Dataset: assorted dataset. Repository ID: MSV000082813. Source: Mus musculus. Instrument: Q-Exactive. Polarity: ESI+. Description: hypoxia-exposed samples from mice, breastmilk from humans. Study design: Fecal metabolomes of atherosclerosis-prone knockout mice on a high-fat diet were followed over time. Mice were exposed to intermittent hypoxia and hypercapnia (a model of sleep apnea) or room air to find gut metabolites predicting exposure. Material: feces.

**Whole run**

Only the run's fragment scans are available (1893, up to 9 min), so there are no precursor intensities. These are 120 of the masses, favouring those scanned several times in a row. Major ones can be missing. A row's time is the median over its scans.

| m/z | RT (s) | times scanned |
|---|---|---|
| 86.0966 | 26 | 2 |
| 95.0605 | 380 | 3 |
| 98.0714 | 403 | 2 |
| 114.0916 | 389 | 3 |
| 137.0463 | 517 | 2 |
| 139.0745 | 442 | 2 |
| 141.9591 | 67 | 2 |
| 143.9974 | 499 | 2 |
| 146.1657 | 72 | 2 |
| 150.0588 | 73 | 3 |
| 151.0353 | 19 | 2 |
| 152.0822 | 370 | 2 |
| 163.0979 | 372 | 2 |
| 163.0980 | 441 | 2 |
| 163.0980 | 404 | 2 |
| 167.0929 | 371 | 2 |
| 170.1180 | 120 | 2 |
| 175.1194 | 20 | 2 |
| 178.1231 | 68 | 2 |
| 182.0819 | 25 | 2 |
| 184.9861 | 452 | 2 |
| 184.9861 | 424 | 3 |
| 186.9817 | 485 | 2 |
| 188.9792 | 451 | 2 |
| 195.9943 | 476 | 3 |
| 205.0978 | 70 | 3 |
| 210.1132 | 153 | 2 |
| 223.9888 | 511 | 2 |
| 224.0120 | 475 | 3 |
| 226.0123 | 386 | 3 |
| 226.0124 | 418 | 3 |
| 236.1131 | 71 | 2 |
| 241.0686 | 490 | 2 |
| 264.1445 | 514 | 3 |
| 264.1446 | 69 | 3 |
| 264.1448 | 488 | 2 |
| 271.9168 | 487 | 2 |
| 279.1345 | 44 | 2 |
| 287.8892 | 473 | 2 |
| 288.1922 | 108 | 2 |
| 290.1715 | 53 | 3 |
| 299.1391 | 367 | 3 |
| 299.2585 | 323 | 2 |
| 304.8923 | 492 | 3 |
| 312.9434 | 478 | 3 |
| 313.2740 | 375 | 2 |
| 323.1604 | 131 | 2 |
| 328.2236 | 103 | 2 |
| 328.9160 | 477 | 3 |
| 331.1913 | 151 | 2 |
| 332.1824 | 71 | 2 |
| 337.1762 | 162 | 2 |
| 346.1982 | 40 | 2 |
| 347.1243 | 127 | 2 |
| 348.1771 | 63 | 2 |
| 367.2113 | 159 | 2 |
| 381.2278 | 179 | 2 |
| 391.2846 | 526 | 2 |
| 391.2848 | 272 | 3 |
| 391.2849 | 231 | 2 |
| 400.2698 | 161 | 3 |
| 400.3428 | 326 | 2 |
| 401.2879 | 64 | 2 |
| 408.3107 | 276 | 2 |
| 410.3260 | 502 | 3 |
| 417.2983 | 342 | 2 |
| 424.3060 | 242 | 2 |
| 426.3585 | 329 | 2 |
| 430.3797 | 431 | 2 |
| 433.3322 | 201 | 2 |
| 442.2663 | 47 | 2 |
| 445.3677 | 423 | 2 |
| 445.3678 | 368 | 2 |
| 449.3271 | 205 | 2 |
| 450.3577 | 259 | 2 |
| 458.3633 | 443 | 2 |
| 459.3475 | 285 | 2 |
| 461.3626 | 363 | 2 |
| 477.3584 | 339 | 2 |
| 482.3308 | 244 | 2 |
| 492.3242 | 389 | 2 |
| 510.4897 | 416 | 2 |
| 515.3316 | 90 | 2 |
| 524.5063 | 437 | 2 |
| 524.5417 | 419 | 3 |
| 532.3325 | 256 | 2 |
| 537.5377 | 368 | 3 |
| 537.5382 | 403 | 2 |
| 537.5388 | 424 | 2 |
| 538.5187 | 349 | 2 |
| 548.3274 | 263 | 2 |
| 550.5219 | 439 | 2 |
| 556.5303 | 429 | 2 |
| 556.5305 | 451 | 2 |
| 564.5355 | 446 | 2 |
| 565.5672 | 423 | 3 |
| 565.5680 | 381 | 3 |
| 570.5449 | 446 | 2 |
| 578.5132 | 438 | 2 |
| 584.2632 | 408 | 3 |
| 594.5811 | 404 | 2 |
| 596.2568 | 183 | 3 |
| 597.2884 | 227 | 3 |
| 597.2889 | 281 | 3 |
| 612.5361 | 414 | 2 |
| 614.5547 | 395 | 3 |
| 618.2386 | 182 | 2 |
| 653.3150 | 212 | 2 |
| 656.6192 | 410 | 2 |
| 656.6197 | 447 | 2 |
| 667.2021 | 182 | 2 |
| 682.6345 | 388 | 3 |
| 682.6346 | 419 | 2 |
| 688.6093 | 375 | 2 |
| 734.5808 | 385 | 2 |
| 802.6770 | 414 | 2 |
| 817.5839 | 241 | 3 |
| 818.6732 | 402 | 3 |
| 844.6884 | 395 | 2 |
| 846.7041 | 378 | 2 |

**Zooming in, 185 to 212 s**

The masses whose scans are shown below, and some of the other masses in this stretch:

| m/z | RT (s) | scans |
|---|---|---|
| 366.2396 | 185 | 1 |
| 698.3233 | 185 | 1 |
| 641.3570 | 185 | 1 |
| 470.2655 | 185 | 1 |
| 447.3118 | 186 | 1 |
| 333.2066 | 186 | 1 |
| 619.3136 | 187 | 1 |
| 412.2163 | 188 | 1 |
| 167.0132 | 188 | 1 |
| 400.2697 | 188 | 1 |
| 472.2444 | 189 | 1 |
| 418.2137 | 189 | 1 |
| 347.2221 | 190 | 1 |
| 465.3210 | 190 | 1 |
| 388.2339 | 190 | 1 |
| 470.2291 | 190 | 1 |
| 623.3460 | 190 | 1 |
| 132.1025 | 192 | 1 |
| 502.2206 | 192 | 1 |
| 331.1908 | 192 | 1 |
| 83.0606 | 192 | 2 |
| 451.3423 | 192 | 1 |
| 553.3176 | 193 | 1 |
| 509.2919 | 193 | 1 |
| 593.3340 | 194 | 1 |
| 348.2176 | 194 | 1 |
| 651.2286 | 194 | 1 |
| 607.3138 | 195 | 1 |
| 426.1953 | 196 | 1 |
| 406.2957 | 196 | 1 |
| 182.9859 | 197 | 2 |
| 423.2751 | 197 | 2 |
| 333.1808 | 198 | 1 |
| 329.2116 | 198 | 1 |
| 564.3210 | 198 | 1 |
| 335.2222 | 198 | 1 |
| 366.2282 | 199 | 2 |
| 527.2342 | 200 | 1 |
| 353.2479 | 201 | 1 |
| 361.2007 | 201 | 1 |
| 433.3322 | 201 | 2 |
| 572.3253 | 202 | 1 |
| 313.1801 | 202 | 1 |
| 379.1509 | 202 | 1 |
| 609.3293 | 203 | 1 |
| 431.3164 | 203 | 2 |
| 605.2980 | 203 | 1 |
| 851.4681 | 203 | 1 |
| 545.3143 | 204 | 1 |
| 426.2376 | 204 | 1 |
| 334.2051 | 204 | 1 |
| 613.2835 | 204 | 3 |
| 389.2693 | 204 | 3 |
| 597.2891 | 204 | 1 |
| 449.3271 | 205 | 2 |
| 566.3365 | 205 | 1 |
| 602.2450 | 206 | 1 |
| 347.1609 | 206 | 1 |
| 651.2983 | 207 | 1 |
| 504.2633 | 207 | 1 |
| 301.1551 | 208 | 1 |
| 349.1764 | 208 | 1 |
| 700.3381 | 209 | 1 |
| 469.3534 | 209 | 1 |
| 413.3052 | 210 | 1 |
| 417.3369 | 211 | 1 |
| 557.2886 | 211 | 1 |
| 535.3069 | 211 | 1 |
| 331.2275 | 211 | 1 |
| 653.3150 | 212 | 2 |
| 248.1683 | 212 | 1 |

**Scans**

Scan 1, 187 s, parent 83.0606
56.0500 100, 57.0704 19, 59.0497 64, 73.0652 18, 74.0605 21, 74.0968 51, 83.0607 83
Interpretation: [M+H]+ of C4H6N2; best candidate, uncertain: Fomepizole, Cc1cn[nH]c1.

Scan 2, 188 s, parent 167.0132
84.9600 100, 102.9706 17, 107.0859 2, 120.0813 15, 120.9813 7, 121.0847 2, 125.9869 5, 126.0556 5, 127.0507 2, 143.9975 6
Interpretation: Probably not a sample metabolite as such: calcium adduct ion, CaC5H7N2O2+. This scan alone may not settle the call.

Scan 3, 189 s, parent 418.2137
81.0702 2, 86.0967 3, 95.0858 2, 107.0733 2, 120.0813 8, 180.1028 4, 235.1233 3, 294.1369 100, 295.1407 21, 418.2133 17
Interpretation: Fragments with one fitting formula: 120.0813 C8H10N+. Formula candidates: C25H28N3O3+, score 0.25. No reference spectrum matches.

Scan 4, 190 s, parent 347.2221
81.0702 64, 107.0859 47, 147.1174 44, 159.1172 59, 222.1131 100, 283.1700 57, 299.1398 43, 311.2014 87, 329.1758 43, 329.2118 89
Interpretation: Ion C21H31O4+, likely [M+H]+ of C21H30O4; structure open.
Chance of each structure: CC12CCC(O)CC1=CCC1C2CCC2(C)C1CC1OC12C(=O)CO as [M+H]+ 10% | CC12CCC(O)CC1=CCC1C2CCC2(C)C3C4COC12OC3CO4 as [M+H]+ 8% | CC1OC(=O)C23CCC4C(CC=C5CC(O)CCC54C)C2(O)CCC13 as [M+H]+ 8% | Tetrahydrocortisone, CC12CCC(O)CC1CCC1C2C(=O)CC2(C)C1CCC2(O)C(=O)CO as [M+H-H2O]+ 5% | something else 69%
Fragment ions: 329.2118 C21H29O3+ (loss of H2O) | 311.2014 C21H27O2+ (loss of 2 H2O) | 283.1700 C19H23O2+ | 159.1172 C12H15+ | 147.1174 C11H15+ | 107.0859 C8H11+ | 81.0702 C6H9+

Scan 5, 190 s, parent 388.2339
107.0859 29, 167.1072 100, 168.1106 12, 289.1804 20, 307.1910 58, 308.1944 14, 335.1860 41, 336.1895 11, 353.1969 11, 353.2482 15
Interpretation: Ion C19H34NO7+, likely [M+NH4]+ of C19H30O7; structure open.
Fragment ions: 353.1969 C19H29O6+ (loss of H2O + NH3) | 335.1860 C19H27O5+ (loss of 2 H2O + NH3) | 307.1910 C18H27O4+ | 289.1804 C18H25O3+ | 167.1072 C10H15O2+ | 107.0859 C8H11+

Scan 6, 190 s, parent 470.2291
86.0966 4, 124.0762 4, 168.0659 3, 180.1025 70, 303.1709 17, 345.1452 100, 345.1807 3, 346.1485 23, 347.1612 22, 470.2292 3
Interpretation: Formula candidates: C25H32N3O6+, score 0.52. Top candidate: [M+H]+ of C25H31N3O6. Under C25H32N3O6+: fragments: 347.1612 C18H23N2O5+, 345.1452 C18H21N2O5+, 303.1709 C17H23N2O3+, 180.1025 C10H14NO2+, 86.0966 C5H12N+. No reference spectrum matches.

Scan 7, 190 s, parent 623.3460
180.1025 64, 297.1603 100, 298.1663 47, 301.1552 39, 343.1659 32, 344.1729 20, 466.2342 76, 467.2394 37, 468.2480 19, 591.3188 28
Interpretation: Tentative composition C34H47N4O7+. This scan alone may not settle the call.
Fragment ions: 591.3188 C33H43N4O6+ (loss of CH4O) | 466.2342 C26H32N3O5+ | 344.1729 C19H24N2O4+• | 343.1659 C19H23N2O4+ | 301.1552 C17H21N2O3+ | 297.1603 C18H21N2O2+ | 180.1025 C10H14NO2+

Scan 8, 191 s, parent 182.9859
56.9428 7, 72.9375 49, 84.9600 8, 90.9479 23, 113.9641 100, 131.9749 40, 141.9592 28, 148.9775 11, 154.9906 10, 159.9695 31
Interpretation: Likely inorganic or metal-containing ion.

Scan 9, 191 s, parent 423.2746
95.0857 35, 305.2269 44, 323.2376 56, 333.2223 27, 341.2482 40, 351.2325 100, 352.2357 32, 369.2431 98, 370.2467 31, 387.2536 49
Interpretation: Ion formula C24H39O6+; adduct and structure open. Class: Steroids and steroid derivatives.
Fragment ions: 387.2536 C24H35O4+ (loss of 2 H2O) | 369.2431 C24H33O3+ (loss of 3 H2O) | 351.2325 C24H31O2+ | 341.2482 C23H33O2+ | 333.2223 C24H29O+ | 323.2376 C23H31O+ | 305.2269 C23H29+ | 95.0857 C7H11+

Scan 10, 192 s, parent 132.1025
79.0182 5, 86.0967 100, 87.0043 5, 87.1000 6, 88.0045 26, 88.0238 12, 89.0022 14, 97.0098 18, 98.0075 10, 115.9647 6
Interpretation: Ion C6H14NO2+, likely [M+H]+ of C6H13NO2; structure open. Class: Carboxylic acids and derivatives.
Chance of each structure for C6H13NO2 [M+H]+: Leucine, CC(C)CC(N)C(=O)O 6% | Isoleucine, CCC(C)C(N)C(=O)O 6% | Norleucine, CCCCC(N)C(=O)O 4% | something else 84%
Fragment ions: 86.0967 C5H12N+ (loss of CH2O2)

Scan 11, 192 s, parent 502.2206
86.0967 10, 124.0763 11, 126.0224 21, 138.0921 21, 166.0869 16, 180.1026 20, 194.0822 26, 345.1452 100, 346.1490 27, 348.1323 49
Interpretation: Fragments with one fitting formula: 138.0921 C8H12NO+, 124.0763 C7H10NO+, 86.0967 C5H12N+. Formula: undetermined. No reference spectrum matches.

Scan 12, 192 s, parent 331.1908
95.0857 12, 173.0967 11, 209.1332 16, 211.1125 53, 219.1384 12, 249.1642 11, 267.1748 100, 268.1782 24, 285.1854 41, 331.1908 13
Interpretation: Ion formula C20H27O4+; adduct and structure open. Class: Prenol lipids.
Fragment ions: 331.1908 C20H27O4+ precursor | 285.1854 C19H25O2+ (loss of CH2O2) | 267.1748 C19H23O+ (loss of CH2O2 + H2O) | 249.1642 C19H21+ | 219.1384 C14H19O2+ | 211.1125 C15H15O+ | 209.1332 C16H17+ | 173.0967 C12H13O+ | 95.0857 C7H11+

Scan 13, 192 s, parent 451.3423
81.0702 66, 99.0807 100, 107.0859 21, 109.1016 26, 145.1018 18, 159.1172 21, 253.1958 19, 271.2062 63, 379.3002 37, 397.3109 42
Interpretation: Formula only (level 4): ion C27H47O5+; adduct uncertain.
Fragment ions: 397.3109 C27H41O2+ (loss of 3 H2O) | 379.3002 C27H39O+ | 159.1172 C12H15+ | 145.1018 C11H13+ | 109.1016 C8H13+ | 107.0859 C8H11+ | 99.0807 C6H11O+ | 81.0702 C6H9+

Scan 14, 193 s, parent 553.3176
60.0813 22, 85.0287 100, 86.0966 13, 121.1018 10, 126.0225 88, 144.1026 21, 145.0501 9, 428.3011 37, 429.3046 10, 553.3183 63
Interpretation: Tentative composition C25H49N2O9S+.
Chance of each structure for C25H48N2O9S [M+H]+: C[N+](C)(C)CC(CC(=O)[O-])OC(=O)CC(O)CCCCCCCCCCCCC(=O)NCCS(=O)(=O)O (in silico) 12% | something else 88%
Fragment ions: 553.3183 C25H49N2O9S+ precursor | 428.3011 C23H42NO6+ | 145.0501 C6H9O4+ | 144.1026 C7H14NO2+ | 126.0225 C2H8NO3S+ | 121.1018 C9H13+ | 86.0966 C5H12N+ | 85.0287 C4H5O2+ | 60.0813 C3H10N+

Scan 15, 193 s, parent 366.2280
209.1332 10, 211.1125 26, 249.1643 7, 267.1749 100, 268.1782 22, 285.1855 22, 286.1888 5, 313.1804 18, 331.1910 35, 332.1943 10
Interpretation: Ion C20H32NO5+, likely [M+NH4]+ of C20H28O5; structure open. Class: Prenol lipids.
Fragment ions: 331.1910 C20H27O4+ (loss of H2O + NH3) | 313.1804 C20H25O3+ (loss of 2 H2O + NH3) | 285.1855 C19H25O2+ | 267.1749 C19H23O+ | 249.1643 C19H21+

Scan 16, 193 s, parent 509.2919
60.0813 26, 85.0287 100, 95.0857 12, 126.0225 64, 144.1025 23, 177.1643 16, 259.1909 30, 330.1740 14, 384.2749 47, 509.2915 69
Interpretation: Ion C23H45N2O8S+, likely [M+H]+ of C23H44N2O8S; structure open. Class: Fatty Acyls.
Chance of each structure for C23H44N2O8S [M+H]+: C[N+](C)(C)CC(CC(=O)[O-])OC(=O)CCCCCCCCCCCCC(=O)NCCS(=O)(=O)O (in silico) 22% | something else 78%
Fragment ions: 509.2915 C23H45N2O8S+ precursor | 384.2749 C21H38NO5+ | 330.1740 C16H28NO4S+ | 259.1909 C14H27O4+ | 177.1643 C13H21+ | 144.1025 C7H14NO2+ | 126.0225 C2H8NO3S+ | 95.0857 C7H11+ | 85.0287 C4H5O2+ | 60.0813 C3H10N+

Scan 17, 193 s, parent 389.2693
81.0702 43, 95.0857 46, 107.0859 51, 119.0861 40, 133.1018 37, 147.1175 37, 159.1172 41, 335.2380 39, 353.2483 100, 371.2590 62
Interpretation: Ion formula C24H37O4+; adduct and structure open. Class: Steroids and steroid derivatives.
Fragment ions: 371.2590 C24H35O3+ (loss of H2O) | 353.2483 C24H33O2+ (loss of 2 H2O) | 335.2380 C24H31O+ (loss of 3 H2O) | 159.1172 C12H15+ | 147.1175 C11H15+ | 133.1018 C10H13+ | 119.0861 C9H11+ | 107.0859 C8H11+ | 95.0857 C7H11+ | 81.0702 C6H9+

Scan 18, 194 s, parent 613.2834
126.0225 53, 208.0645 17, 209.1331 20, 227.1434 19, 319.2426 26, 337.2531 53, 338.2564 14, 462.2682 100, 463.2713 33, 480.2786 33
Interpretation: Ion formula C26H49N2O10S2+; adduct and structure open. Class: Steroids and steroid derivatives.
Fragment ions: 227.1434 C16H19O+ | 208.0645 C7H14NO4S+ | 126.0225 C2H8NO3S+

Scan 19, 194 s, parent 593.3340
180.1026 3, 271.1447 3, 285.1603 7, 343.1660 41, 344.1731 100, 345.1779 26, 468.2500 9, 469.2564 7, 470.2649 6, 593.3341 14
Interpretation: Ion C33H45N4O6+, likely [M+H]+ of C33H44N4O6; structure open. Class: Tetrapyrroles and derivatives.
Chance of each structure for C33H44N4O6 [M+H]+: CCC1=C(C)C(Cc2[nH]c(C=C3N=C(CC4NC(=O)C(C)C4CC)C(C)=C3CCC(=O)O)c(CCC(=O)O)c2C)NC1=O (in silico) 16% | something else 84%
Fragment ions: 593.3341 C33H45N4O6+ precursor | 470.2649 C26H36N3O5+ | 468.2500 C26H34N3O5+ | 344.1731 C19H24N2O4+• | 343.1660 C19H23N2O4+ | 285.1603 C17H21N2O2+

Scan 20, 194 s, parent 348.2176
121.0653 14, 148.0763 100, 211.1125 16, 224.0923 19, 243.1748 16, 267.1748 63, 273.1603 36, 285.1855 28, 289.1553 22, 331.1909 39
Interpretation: Ion formula C20H30NO4+; adduct and structure open.
Fragment ions: 331.1909 C20H27O4+ (loss of NH3) | 285.1855 C19H25O2+ (loss of CH5NO2) | 267.1748 C19H23O+ | 243.1748 C17H23O+ | 224.0923 C11H14NO4+ | 121.0653 C8H9O+

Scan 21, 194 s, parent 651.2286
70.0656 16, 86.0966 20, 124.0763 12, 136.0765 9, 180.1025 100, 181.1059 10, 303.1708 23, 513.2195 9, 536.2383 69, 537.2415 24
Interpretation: Fragments with one fitting formula: 136.0765 C8H10NO+, 124.0763 C7H10NO+, 86.0966 C5H12N+, 70.0656 C4H8N+. Formula: undetermined. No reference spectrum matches.

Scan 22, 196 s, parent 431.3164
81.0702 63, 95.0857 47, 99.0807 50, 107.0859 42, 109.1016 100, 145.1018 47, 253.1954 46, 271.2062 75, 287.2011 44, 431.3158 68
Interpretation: Ion formula C27H43O4+; adduct and structure open.
Fragment ions: 431.3158 C27H43O4+ precursor | 287.2011 C19H27O2+ | 271.2062 C19H27O+ | 253.1954 C19H25+ | 145.1018 C11H13+ | 109.1016 C8H13+ | 107.0859 C8H11+ | 99.0807 C6H11O+ | 95.0857 C7H11+ | 81.0702 C6H9+

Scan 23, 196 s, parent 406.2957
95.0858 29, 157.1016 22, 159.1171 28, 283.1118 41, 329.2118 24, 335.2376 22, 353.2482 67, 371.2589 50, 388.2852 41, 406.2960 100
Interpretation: Ion formula C24H40NO4+; adduct and structure open. Class: Steroids and steroid derivatives.
Fragment ions: 406.2960 C24H40NO4+ precursor | 388.2852 C24H38NO3+ (loss of H2O) | 371.2589 C24H35O3+ (loss of H2O + NH3) | 353.2482 C24H33O2+ (loss of 2 H2O + NH3) | 335.2376 C24H31O+ | 329.2118 C21H29O3+ | 159.1171 C12H15+ | 157.1016 C12H13+ | 95.0858 C7H11+

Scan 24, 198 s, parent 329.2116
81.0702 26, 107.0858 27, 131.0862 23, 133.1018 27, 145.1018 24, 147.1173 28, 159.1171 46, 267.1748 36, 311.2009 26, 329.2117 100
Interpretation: Ion formula C21H29O3+; adduct and structure open.
Fragment ions: 329.2117 C21H29O3+ precursor | 311.2009 C21H27O2+ (loss of H2O) | 267.1748 C19H23O+ (loss of C2H6O2) | 159.1171 C12H15+ | 147.1173 C11H15+ | 145.1018 C11H13+ | 133.1018 C10H13+ | 131.0862 C10H11+ | 107.0858 C8H11+ | 81.0702 C6H9+

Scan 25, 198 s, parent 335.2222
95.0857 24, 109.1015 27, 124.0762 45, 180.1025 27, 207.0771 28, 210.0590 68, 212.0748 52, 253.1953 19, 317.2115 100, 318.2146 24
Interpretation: Ion C20H31O4+, likely [M+H]+ of C20H30O4; structure open.
Chance of each structure for C20H30O4 [M+H]+: C=C1C(O)C23CCC4C(C)(C(=O)O)CCCC4(C)C2CCC1(O)C3 4% | CC1(C(=O)O)CCCC2(C)C3=CCC4CC3(CCC12)CC4(O)CO 3% | CC1(C(=O)O)CCCC2(C)C3CCC4(O)CC3(C=C4CO)CCC12 3% | something else 90%
Fragment ions: 317.2115 C20H29O3+ (loss of H2O) | 253.1953 C19H25+ | 109.1015 C8H13+ | 95.0857 C7H11+

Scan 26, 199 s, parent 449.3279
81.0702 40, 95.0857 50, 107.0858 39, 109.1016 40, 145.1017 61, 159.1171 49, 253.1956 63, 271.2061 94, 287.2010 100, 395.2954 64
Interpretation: Ion C27H45O5+, likely [M+H]+ of C27H44O5; structure open. Class: Steroids and steroid derivatives.
Fragment ions: 395.2954 C27H39O2+ (loss of 3 H2O) | 287.2010 C19H27O2+ | 271.2061 C19H27O+ | 159.1171 C12H15+ | 145.1017 C11H13+ | 109.1016 C8H13+ | 107.0858 C8H11+ | 95.0857 C7H11+ | 81.0702 C6H9+

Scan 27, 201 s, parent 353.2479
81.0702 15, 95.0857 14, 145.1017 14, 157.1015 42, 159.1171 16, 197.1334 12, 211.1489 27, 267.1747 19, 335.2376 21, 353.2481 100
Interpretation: Ion formula C24H33O2+; adduct and structure open. Class: Steroids and steroid derivatives. Possibly formed in the source.
Fragment ions: 353.2481 C24H33O2+ precursor | 335.2376 C24H31O+ (loss of H2O) | 267.1747 C19H23O+ (loss of C5H10O) | 211.1489 C16H19+ | 197.1334 C15H17+ | 159.1171 C12H15+ | 157.1015 C12H13+ | 145.1017 C11H13+ | 95.0857 C7H11+ | 81.0702 C6H9+

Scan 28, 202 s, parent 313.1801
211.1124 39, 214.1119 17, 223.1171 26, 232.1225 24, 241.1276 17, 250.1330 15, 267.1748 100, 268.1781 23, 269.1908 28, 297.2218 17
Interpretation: Ion formula C20H25O3+; adduct and structure open.
Fragment ions: 269.1908 C19H25O+ (loss of CO2) | 267.1748 C19H23O+ (loss of CH2O2) | 211.1124 C15H15O+

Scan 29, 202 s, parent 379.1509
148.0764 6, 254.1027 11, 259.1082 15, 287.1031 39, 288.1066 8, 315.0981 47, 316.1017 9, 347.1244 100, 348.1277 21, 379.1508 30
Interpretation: Tentative composition C18H23N2O7+.
Fragment ions: 379.1508 C18H23N2O7+ precursor | 347.1244 C17H19N2O6+ (loss of CH4O) | 315.0981 C16H15N2O5+ | 287.1031 C15H15N2O4+ (loss of C3H8O3) | 259.1082 C14H15N2O3+ | 254.1027 C12H16NO5+ | 148.0764 C9H10NO+

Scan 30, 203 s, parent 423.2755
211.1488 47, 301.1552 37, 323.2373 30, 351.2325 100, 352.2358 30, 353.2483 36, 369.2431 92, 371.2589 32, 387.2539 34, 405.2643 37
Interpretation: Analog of 3-alpha-7-beta-12-keto (CC(CCC(=O)O)C1CCC2C3C(O)CC4CC(O)CCC4(C)C3CC(=O)C12C); mass difference +15.9949, +O. So [M+H]+ of C24H38O6. The scaffold is a hypothesis.
Fragment ions: 405.2643 C24H37O5+ (loss of H2O) | 387.2539 C24H35O4+ (loss of 2 H2O) | 369.2431 C24H33O3+ (loss of 3 H2O) | 351.2325 C24H31O2+ | 323.2373 C23H31O+ | 211.1488 C16H19+

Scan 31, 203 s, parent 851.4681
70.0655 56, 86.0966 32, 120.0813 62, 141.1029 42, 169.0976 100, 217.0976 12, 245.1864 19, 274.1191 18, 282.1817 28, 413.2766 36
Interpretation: Ion formula C43H63N8O10+; adduct and structure open.
Fragment ions: 282.1817 C14H24N3O3+ | 274.1191 C14H16N3O3+ | 245.1864 C12H25N2O3+ | 217.0976 C12H13N2O2+ | 169.0976 C8H13N2O2+ | 141.1029 C7H13N2O+ | 120.0813 C8H10N+ | 86.0966 C5H12N+ | 70.0655 C4H8N+

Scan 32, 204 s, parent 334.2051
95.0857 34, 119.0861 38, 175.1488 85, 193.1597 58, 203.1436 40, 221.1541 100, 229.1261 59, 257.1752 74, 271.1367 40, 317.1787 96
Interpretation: Ion formula C16H32NO4S+; adduct and structure open.
Fragment ions: 317.1787 C16H29O4S+ (loss of NH3) | 271.1367 C14H23O3S+ | 257.1752 C14H25O4+ (loss of C2H7NS) | 229.1261 C12H21O2S+ | 221.1541 C14H21O2+ | 203.1436 C14H19O+ | 193.1597 C13H21O+ | 175.1488 C13H19+ | 119.0861 C9H11+ | 95.0857 C7H11+

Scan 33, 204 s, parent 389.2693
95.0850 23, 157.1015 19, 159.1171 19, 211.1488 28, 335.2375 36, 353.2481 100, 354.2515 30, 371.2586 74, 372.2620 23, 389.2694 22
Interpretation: Ion formula C24H37O4+; adduct and structure open. Class: Steroids and steroid derivatives.
Fragment ions: 389.2694 C24H37O4+ precursor | 371.2586 C24H35O3+ (loss of H2O) | 353.2481 C24H33O2+ (loss of 2 H2O) | 335.2375 C24H31O+ (loss of 3 H2O) | 211.1488 C16H19+ | 159.1171 C12H15+ | 157.1015 C12H13+ | 95.0850 C7H11+

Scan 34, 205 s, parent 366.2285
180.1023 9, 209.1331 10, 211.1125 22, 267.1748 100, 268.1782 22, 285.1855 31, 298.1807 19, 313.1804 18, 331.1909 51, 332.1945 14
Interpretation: Ion C20H32NO5+, likely [M+NH4]+ of C20H28O5; structure open. Class: Prenol lipids.
Fragment ions: 331.1909 C20H27O4+ (loss of H2O + NH3) | 313.1804 C20H25O3+ (loss of 2 H2O + NH3) | 298.1807 C19H24NO2+ | 285.1855 C19H25O2+ | 267.1748 C19H23O+ | 180.1023 C10H14NO2+

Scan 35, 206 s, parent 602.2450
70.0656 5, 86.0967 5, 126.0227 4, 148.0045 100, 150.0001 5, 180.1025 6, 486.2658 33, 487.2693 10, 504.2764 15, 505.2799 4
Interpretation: taurodeoxycholic acid 3-sulfate, CC(CCC(=O)NCCS(=O)(=O)O)C1CCC2C3CCC4CC(OS(=O)(=O)O)CCC4(C)C3CC(O)C12C or a close isomer (C26H45NO9S2, [M+Na]+). Class: Steroids and steroid derivatives.
Chance of each structure for C26H45NO9S2 [M+Na]+: taurodeoxycholic acid 3-sulfate, CC(CCC(=O)NCCS(=O)(=O)O)C1CCC2C3CCC4CC(OS(=O)(=O)O)CCC4(C)C3CC(O)C12C 34% | Taurochenodeoxycholic acid 3-sulfate, CC(CCC(=O)NCCS(=O)(=O)O)C1CCC2C3C(O)CC4CC(OS(=O)(=O)O)CCC4(C)C3CCC12C 8% | Taurochenodeoxycholic acid 7-sulfate, CC(CCC(=O)NCCS(=O)(=O)O)C1CCC2C3C(OS(=O)(=O)O)CC4CC(O)CCC4(C)C3CCC12C 5% | something else 53%
Fragment ions: 504.2764 C26H43NNaO5S+ (loss of H2O4S) | 486.2658 C25H42O7S+• | 180.1025 C10H14NO2+ | 148.0045 C2H7NNaO3S+ | 126.0227 C2H8NO3S+ | 86.0967 C5H12N+ | 70.0656 C4H8N+

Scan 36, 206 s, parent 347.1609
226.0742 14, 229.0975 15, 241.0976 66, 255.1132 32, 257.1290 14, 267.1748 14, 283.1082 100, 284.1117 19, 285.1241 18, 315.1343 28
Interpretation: Ion C18H23N2O5+, likely [M+H]+ of C18H22N2O5; structure open.
Fragment ions: 315.1343 C17H19N2O4+ (loss of CH4O) | 285.1241 C16H17N2O3+ (loss of C2H6O2) | 283.1082 C16H15N2O3+ | 257.1290 C15H17N2O2+ (loss of C3H6O3) | 255.1132 C15H15N2O2+ (loss of C3H8O3) | 241.0976 C14H13N2O2+ | 229.0975 C13H13N2O2+ | 226.0742 C13H10N2O2+•

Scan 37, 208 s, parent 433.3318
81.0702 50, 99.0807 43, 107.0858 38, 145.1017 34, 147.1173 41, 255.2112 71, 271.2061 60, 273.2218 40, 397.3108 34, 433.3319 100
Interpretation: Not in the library, but it fragments like 24-oxocholesterol (LMST01010133) (CC(C)C(=O)CCC(C)C1CCC2C3CC=C4CC(O)CCC4(C)C3CCC12C) offset by +31.9898 = +O2. So [M+H]+ of C27H44O4. The formula is firmer than the structure.
Fragment ions: 433.3319 C27H45O4+ precursor | 397.3108 C27H41O2+ (loss of 2 H2O) | 273.2218 C19H29O+ | 271.2061 C19H27O+ | 255.2112 C19H27+ | 147.1173 C11H15+ | 145.1017 C11H13+ | 107.0858 C8H11+ | 81.0702 C6H9+

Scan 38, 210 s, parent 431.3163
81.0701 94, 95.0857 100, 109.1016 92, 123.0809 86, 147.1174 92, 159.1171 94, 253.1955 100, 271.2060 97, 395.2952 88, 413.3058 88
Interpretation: Comes out with scan 26, and the two masses fit one molecule, C27H44O5, as [M+H]+ there and [M+H-H2O]+ here. So this ion is probably C27H43O4+.
Fragment ions: 413.3058 C27H41O3+ (loss of H2O) | 395.2952 C27H39O2+ (loss of 2 H2O) | 271.2060 C19H27O+ | 253.1955 C19H25+ | 159.1171 C12H15+ | 147.1174 C11H15+ | 123.0809 C8H11O+ | 109.1016 C8H13+ | 95.0857 C7H11+ | 81.0701 C6H9+

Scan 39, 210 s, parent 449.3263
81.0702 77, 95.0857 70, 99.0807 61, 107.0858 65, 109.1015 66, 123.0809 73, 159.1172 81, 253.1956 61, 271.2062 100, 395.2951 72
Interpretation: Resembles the [M+H]+ spectrum of 3a,7k-chenodeoxy-cholic-acid (CC(CCC(=O)O)C1CCC2C3C(=O)CC4CC(O)CCC4(C)C3CCC12C, m/z 391.2843); the precursor differs by +C3H6O. So [M+H]+ of C27H44O5. The scaffold is a hypothesis.
Fragment ions: 395.2951 C27H39O2+ (loss of 3 H2O) | 271.2062 C19H27O+ | 159.1172 C12H15+ | 123.0809 C8H11O+ | 109.1015 C8H13+ | 107.0858 C8H11+ | 95.0857 C7H11+ | 81.0702 C6H9+

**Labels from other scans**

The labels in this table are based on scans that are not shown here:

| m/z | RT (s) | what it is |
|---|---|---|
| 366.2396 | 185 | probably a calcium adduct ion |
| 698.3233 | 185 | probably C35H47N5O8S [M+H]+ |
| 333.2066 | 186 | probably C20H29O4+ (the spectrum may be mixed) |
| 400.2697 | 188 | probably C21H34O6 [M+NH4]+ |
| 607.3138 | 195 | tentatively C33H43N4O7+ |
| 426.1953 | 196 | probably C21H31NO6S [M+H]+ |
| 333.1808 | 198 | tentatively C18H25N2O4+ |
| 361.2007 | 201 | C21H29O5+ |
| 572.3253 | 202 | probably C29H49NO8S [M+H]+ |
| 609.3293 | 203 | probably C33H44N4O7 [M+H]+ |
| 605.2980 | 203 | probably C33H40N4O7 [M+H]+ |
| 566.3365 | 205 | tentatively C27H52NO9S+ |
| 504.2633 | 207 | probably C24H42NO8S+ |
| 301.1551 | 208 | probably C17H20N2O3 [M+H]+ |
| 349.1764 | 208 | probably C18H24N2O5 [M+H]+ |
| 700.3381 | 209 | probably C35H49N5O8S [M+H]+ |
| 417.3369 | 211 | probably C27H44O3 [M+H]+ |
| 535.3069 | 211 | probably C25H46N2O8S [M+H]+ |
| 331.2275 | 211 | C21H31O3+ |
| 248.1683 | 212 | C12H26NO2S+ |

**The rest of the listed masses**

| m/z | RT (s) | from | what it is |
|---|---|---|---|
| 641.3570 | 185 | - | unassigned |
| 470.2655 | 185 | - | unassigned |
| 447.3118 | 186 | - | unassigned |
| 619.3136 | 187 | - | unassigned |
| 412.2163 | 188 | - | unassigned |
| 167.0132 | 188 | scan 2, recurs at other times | probably a calcium adduct ion (perhaps background, or a peak's tail) |
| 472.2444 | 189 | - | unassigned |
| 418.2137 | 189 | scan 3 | unassigned |
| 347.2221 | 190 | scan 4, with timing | probably [M+H-2H2O]+ of the molecule that gives 400.2697 (C21H34O6) |
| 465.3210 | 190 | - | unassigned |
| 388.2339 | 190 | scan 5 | probably C19H30O7 [M+NH4]+ |
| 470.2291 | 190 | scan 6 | unassigned |
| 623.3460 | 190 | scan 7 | tentatively C34H47N4O7+ |
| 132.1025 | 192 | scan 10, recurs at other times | probably C6H13NO2 [M+H]+ (perhaps background, or a peak's tail) |
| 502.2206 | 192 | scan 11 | unassigned |
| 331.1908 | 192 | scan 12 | C20H27O4+ |
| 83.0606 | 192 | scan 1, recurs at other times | tentatively Fomepizole, C4H6N2 [M+H]+ (perhaps background, or a peak's tail) |
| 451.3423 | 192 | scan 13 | C27H47O5+ |
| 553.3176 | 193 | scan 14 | tentatively C25H49N2O9S+ |
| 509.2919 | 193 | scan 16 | probably C23H44N2O8S [M+H]+ |
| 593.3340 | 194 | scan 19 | probably C33H44N4O6 [M+H]+ |
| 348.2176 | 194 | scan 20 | C20H30NO4+ |
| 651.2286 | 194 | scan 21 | unassigned |
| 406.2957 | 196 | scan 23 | C24H40NO4+ |
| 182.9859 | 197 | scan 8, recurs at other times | probably an inorganic or metal-containing ion (perhaps background, or a peak's tail) |
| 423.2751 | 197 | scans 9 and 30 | probably C24H38O6 [M+H]+ |
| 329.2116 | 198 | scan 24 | C21H29O3+ |
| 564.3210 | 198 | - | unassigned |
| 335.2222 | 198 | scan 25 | probably C20H30O4 [M+H]+ |
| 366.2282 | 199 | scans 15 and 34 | probably C20H28O5 [M+NH4]+ |
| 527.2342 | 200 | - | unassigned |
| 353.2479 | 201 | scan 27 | C24H33O2+ |
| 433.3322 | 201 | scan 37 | probably C27H44O4 [M+H]+ |
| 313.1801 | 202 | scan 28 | C20H25O3+ |
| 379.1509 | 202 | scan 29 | tentatively C18H23N2O7+ |
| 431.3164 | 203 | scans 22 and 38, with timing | probably [M+H-H2O]+ of the molecule that gives 449.3271 (C27H44O5) |
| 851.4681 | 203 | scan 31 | C43H63N8O10+ |
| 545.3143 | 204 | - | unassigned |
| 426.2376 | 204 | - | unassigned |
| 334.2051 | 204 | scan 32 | C16H32NO4S+ |
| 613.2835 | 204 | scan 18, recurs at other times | C26H49N2O10S2+ (perhaps background, or a peak's tail) |
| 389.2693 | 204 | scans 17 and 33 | C24H37O4+ |
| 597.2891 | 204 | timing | probably [M+NH4]+ of the molecule that gives 602.2450 (taurodeoxycholic acid 3-sulfate or an isomer) |
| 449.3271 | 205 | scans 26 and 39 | probably C27H44O5 [M+H]+ |
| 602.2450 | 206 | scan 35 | taurodeoxycholic acid 3-sulfate or an isomer, C26H45NO9S2 [M+Na]+ |
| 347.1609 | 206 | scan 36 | probably C18H22N2O5 [M+H]+ |
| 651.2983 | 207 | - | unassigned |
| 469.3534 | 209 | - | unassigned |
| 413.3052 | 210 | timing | probably [M+H-2H2O]+ of the molecule that gives 449.3271 (C27H44O5) |
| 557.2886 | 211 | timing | probably [M+Na]+ of the molecule that gives 535.3069 (C25H46N2O8S) |
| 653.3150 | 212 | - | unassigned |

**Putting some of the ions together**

- At 188 s, 2 masses probably come from one molecule, C21H34O6: 400.2697 [M+NH4]+ and 347.2221 [M+H-2H2O]+.
- At 205 s, 3 masses probably come from one molecule, C27H44O5: 449.3271 [M+H]+, 431.3164 [M+H-H2O]+ and 413.3052 [M+H-2H2O]+.
- At 206 s, 2 masses probably come from one molecule, taurodeoxycholic acid 3-sulfate or an isomer (C26H45NO9S2): 602.2450 [M+Na]+ and 597.2891 [M+NH4]+.
- At 211 s, 2 masses probably come from one molecule, C25H46N2O8S: 535.3069 [M+H]+ and 557.2886 [M+Na]+.